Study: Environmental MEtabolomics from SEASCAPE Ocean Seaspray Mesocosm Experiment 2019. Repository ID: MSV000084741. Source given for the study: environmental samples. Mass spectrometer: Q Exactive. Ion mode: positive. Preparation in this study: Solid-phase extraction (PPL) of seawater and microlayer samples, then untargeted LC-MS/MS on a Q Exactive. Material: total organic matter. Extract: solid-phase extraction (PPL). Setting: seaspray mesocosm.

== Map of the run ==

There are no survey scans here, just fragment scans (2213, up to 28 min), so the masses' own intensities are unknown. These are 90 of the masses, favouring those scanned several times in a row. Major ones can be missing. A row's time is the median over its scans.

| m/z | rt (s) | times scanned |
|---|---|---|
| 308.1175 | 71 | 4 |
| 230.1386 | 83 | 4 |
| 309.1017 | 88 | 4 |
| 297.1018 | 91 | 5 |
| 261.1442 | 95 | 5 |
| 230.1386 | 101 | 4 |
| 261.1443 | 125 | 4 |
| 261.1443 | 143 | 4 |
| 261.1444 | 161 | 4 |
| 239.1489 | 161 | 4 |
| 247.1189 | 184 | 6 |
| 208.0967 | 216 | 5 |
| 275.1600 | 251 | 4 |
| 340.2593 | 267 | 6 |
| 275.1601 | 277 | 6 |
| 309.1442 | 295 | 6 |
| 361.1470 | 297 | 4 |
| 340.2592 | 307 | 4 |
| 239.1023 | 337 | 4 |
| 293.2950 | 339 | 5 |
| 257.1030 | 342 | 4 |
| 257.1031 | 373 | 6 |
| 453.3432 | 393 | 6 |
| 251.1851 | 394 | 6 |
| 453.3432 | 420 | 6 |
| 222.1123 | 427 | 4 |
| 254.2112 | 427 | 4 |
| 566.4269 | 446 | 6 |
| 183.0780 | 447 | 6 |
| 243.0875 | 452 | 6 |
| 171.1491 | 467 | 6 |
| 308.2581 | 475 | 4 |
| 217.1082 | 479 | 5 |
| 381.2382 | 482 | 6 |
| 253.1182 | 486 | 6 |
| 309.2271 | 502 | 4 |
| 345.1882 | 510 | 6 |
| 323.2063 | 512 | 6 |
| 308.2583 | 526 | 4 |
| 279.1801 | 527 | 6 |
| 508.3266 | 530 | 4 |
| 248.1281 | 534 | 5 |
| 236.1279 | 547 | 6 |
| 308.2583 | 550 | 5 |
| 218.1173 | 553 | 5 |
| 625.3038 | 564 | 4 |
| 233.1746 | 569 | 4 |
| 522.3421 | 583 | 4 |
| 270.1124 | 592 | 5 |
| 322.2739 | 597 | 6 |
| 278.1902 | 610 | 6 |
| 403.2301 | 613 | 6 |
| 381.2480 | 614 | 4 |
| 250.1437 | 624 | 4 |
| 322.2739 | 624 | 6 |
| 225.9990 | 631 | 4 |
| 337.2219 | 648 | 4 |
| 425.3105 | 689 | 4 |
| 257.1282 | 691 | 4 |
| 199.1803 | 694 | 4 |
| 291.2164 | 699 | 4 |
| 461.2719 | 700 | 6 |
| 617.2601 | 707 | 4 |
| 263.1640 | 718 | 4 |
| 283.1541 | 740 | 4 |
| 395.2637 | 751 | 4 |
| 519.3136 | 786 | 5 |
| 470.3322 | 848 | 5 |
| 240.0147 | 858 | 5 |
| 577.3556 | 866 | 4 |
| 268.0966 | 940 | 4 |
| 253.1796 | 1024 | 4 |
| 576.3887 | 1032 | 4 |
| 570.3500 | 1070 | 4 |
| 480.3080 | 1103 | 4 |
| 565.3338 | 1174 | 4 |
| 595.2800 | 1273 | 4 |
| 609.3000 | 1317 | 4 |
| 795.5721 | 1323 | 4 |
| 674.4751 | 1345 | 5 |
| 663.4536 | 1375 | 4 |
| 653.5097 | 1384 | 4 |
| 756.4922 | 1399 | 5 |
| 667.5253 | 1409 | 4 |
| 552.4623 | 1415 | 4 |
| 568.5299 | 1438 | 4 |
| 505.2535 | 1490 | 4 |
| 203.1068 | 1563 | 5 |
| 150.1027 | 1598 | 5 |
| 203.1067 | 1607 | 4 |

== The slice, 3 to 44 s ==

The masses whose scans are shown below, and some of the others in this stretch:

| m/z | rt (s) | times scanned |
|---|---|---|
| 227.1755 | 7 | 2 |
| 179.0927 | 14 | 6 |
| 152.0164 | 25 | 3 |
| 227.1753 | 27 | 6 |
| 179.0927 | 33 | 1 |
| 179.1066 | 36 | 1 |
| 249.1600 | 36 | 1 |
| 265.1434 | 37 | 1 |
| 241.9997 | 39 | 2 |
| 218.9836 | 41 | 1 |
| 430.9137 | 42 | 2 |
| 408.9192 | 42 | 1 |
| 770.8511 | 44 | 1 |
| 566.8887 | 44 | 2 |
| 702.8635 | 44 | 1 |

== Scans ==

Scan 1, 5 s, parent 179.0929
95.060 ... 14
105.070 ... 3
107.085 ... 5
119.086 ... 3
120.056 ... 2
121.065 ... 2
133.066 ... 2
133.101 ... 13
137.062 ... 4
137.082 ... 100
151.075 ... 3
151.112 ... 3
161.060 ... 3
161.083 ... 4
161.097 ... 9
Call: Ion formula probably C8H11N4O+. Estimated probability 0.82.
Peak assignments: 95.060: C5H7N2+ loss of C3H4N2O; 137.082: C6H9N4+ loss of C2H2O; 161.083: C8H9N4+ loss of H2O

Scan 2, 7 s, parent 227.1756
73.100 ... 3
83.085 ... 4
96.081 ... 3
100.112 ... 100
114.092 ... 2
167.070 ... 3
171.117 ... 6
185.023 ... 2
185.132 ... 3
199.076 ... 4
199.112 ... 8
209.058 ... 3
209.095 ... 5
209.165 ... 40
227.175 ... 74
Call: Likely formula C12H22N2O2 ([M+H]+, ion C12H23N2O2+). Estimated probability 0.83.
Peak assignments: 100.112: C6H14N+; 209.165: C12H21N2O+ loss of H2O; 227.175: C12H23N2O2+ (precursor)

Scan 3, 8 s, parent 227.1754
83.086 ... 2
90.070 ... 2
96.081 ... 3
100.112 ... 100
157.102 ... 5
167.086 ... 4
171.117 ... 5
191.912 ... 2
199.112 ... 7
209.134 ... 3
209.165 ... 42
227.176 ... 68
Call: Likely formula C12H22N2O2 ([M+H]+, ion C12H23N2O2+). Estimated probability 0.82.
Peak assignments: 100.112: C6H14N+; 209.165: C12H21N2O+ loss of H2O; 227.176: C12H23N2O2+ (precursor)
Possible structures for C12H22N2O2 [M+H]+ (probability): 1,8-diazacyclotetradecane-2,7-dione, O=C1CCCCC(=O)NCCCCCCN1, p=0.44; something else, p=0.56

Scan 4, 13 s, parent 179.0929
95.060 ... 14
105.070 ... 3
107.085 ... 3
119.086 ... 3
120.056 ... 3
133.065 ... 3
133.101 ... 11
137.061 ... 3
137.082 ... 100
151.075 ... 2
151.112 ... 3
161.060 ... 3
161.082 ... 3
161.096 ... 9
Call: Ion formula probably C8H11N4O+. Estimated probability 0.82.
Peak assignments: 95.060: C5H7N2+ loss of C3H4N2O; 137.082: C6H9N4+ loss of C2H2O

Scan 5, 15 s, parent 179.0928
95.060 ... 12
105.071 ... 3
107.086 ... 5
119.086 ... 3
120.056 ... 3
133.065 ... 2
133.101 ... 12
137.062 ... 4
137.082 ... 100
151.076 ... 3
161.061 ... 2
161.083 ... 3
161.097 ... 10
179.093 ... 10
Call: Ion formula probably C8H11N4O+. Estimated probability 0.82.
Peak assignments: 95.060: C5H7N2+ loss of C3H4N2O; 137.082: C6H9N4+ loss of C2H2O; 179.093: C8H11N4O+ (precursor)

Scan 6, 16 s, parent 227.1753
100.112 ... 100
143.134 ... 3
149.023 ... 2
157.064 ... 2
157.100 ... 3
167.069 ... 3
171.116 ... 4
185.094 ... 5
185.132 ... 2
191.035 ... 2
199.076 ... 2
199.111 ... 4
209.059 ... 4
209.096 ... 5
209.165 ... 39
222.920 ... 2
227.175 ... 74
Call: [M+H]+ of C12H22N2O2; best candidate, uncertain: 1,8-diazacyclotetradecane-2,7-dione, O=C1CCCCC(=O)NCCCCCCN1. This scan alone may not settle the call. Estimated probability 0.59.
Peak assignments: 100.112: C6H14N+; 209.165: C12H21N2O+ loss of H2O; 227.175: C12H23N2O2+ (precursor)
Possible structures for C12H22N2O2 [M+H]+ (probability): 1,8-diazacyclotetradecane-2,7-dione, O=C1CCCCC(=O)NCCCCCCN1, p=0.59; something else, p=0.41

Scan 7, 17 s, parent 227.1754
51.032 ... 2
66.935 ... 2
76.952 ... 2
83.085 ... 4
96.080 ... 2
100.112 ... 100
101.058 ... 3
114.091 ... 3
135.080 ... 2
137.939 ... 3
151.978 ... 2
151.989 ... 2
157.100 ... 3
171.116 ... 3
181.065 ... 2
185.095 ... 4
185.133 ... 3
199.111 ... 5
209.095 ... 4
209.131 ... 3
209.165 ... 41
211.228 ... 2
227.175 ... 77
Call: Likely formula C12H22N2O2 ([M+H]+, ion C12H23N2O2+). This scan alone may not settle the call. Estimated probability 0.78.
Peak assignments: 100.112: C6H14N+; 209.165: C12H21N2O+ loss of H2O; 227.175: C12H23N2O2+ (precursor)

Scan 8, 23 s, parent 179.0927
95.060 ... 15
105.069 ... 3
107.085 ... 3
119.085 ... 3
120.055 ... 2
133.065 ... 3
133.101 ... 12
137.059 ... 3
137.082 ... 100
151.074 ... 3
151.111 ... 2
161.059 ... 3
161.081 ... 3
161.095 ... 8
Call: Ion formula probably C8H11N4O+. Estimated probability 0.82.
Peak assignments: 95.060: C5H7N2+ loss of C3H4N2O; 137.082: C6H9N4+ loss of C2H2O

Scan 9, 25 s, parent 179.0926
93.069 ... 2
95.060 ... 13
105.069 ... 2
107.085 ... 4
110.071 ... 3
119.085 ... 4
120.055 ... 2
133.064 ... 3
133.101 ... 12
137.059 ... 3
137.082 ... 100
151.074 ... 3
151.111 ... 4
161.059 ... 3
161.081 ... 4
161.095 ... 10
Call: Ion formula probably C8H11N4O+. Estimated probability 0.82.
Peak assignments: 95.060: C5H7N2+ loss of C3H4N2O; 137.082: C6H9N4+ loss of C2H2O; 161.081: C8H9N4+ loss of H2O

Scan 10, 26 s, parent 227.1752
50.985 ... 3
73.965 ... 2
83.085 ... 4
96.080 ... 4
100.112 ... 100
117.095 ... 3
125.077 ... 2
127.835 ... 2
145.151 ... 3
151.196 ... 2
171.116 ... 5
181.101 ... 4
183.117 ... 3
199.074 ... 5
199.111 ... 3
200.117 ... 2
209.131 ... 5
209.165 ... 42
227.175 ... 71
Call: Likely formula C12H22N2O2 ([M+H]+, ion C12H23N2O2+). This scan alone may not settle the call. Estimated probability 0.78.
Peak assignments: 83.085: C6H11+; 100.112: C6H14N+; 209.165: C12H21N2O+ loss of H2O; 227.175: C12H23N2O2+ (precursor)

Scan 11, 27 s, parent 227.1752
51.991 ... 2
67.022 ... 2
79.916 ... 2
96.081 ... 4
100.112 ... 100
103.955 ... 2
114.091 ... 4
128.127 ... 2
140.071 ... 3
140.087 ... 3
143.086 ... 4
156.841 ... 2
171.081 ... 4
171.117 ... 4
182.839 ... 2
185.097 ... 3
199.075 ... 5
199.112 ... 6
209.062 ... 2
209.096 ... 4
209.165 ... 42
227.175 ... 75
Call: [M+H]+ of C12H22N2O2; best candidate, uncertain: 1,8-diazacyclotetradecane-2,7-dione, O=C1CCCCC(=O)NCCCCCCN1. This scan alone may not settle the call. Estimated probability 0.59.
Peak assignments: 96.081: C6H10N+; 100.112: C6H14N+; 209.165: C12H21N2O+ loss of H2O; 227.175: C12H23N2O2+ (precursor)
Possible structures for C12H22N2O2 [M+H]+ (probability): 1,8-diazacyclotetradecane-2,7-dione, O=C1CCCCC(=O)NCCCCCCN1, p=0.59; something else, p=0.41

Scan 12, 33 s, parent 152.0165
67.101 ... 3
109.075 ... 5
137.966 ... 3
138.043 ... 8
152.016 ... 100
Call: Ion formula probably C7H6NOS+.

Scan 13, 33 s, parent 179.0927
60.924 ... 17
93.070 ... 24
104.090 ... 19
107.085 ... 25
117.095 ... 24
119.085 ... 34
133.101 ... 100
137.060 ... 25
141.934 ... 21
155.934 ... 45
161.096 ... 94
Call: Low-mass fragments fit 137.060 C8H9O2+, 133.101 C10H13+, 119.085 C9H11+, 107.085 C8H11+. No confident formula. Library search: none.

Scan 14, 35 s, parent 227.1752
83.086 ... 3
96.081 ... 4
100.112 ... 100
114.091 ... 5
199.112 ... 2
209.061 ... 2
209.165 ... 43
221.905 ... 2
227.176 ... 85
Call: Likely formula C12H22N2O2 ([M+H]+, ion C12H23N2O2+). Estimated probability 0.83.
Peak assignments: 96.081: C6H10N+; 100.112: C6H14N+; 114.091: C6H12NO+; 209.165: C12H21N2O+ loss of H2O; 227.176: C12H23N2O2+ (precursor)
Possible structures for C12H22N2O2 [M+H]+ (probability): 1,8-diazacyclotetradecane-2,7-dione, O=C1CCCCC(=O)NCCCCCCN1, p=0.45; something else, p=0.55

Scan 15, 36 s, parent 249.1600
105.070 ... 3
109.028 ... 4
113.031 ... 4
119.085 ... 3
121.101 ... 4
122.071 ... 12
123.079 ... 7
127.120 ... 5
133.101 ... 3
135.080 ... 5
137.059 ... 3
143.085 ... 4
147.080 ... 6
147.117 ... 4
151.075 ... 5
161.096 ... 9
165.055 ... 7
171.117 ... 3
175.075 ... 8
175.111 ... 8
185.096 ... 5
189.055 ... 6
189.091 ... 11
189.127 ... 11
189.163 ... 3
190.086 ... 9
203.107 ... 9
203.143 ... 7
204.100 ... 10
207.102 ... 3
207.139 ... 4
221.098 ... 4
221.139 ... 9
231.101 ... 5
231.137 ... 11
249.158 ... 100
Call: Neutral losses: C3H9N to 190.086. Low-mass fragments fit 171.117 C13H15+, 161.096 C11H13O+, 151.075 C9H11O2+, 147.117 C11H15+, 143.085 C11H11+, 135.080 C9H11O+, 133.101 C10H13+, 121.101 C9H13+, 119.085 C9H11+, 109.028 C6H5O2+, 105.070 C8H9+. No confident formula. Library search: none.

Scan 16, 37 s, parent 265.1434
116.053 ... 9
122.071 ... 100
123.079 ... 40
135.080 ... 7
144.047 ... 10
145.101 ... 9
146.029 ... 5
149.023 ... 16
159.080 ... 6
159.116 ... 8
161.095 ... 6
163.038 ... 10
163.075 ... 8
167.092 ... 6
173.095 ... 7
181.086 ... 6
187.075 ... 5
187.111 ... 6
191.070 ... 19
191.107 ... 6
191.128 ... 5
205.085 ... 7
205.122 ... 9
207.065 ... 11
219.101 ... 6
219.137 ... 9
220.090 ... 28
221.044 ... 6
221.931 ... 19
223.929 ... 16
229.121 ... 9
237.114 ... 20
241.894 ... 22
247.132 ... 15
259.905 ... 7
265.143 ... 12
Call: Likely formula C15H20O4 ([M+H]+, ion C15H21O4+).

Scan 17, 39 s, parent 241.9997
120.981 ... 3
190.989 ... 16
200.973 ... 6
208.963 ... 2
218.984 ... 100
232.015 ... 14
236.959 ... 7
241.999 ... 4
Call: Reads as inorganic or metal-containing ion. Estimated probability 0.80.

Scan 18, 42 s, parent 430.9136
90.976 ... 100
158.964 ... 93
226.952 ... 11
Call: Reads as salt cluster ion. Estimated probability 0.84.

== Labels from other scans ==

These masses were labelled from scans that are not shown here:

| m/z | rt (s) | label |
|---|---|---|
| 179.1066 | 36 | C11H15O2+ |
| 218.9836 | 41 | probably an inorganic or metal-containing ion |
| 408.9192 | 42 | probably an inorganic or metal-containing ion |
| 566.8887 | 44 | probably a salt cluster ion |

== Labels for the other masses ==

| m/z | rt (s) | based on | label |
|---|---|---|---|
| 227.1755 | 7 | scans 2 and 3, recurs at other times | probably C12H22N2O2 [M+H]+ (perhaps background, or a peak's tail) |
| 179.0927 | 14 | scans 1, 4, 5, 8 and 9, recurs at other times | tentatively C8H11N4O+ (perhaps background, or a peak's tail) |
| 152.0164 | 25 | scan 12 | tentatively C7H6NOS+ |
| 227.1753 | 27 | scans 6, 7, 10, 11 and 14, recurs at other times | tentatively 1,8-diazacyclotetradecane-2,7-dione, C12H22N2O2 [M+H]+, usually a lab contaminant (perhaps background, or a peak's tail) |
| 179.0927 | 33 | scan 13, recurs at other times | unlabelled (perhaps background, or a peak's tail) |
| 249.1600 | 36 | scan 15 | unlabelled |
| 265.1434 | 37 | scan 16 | probably C15H20O4 [M+H]+ |
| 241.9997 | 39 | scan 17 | probably an inorganic or metal-containing ion |
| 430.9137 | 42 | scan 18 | probably a salt cluster ion |
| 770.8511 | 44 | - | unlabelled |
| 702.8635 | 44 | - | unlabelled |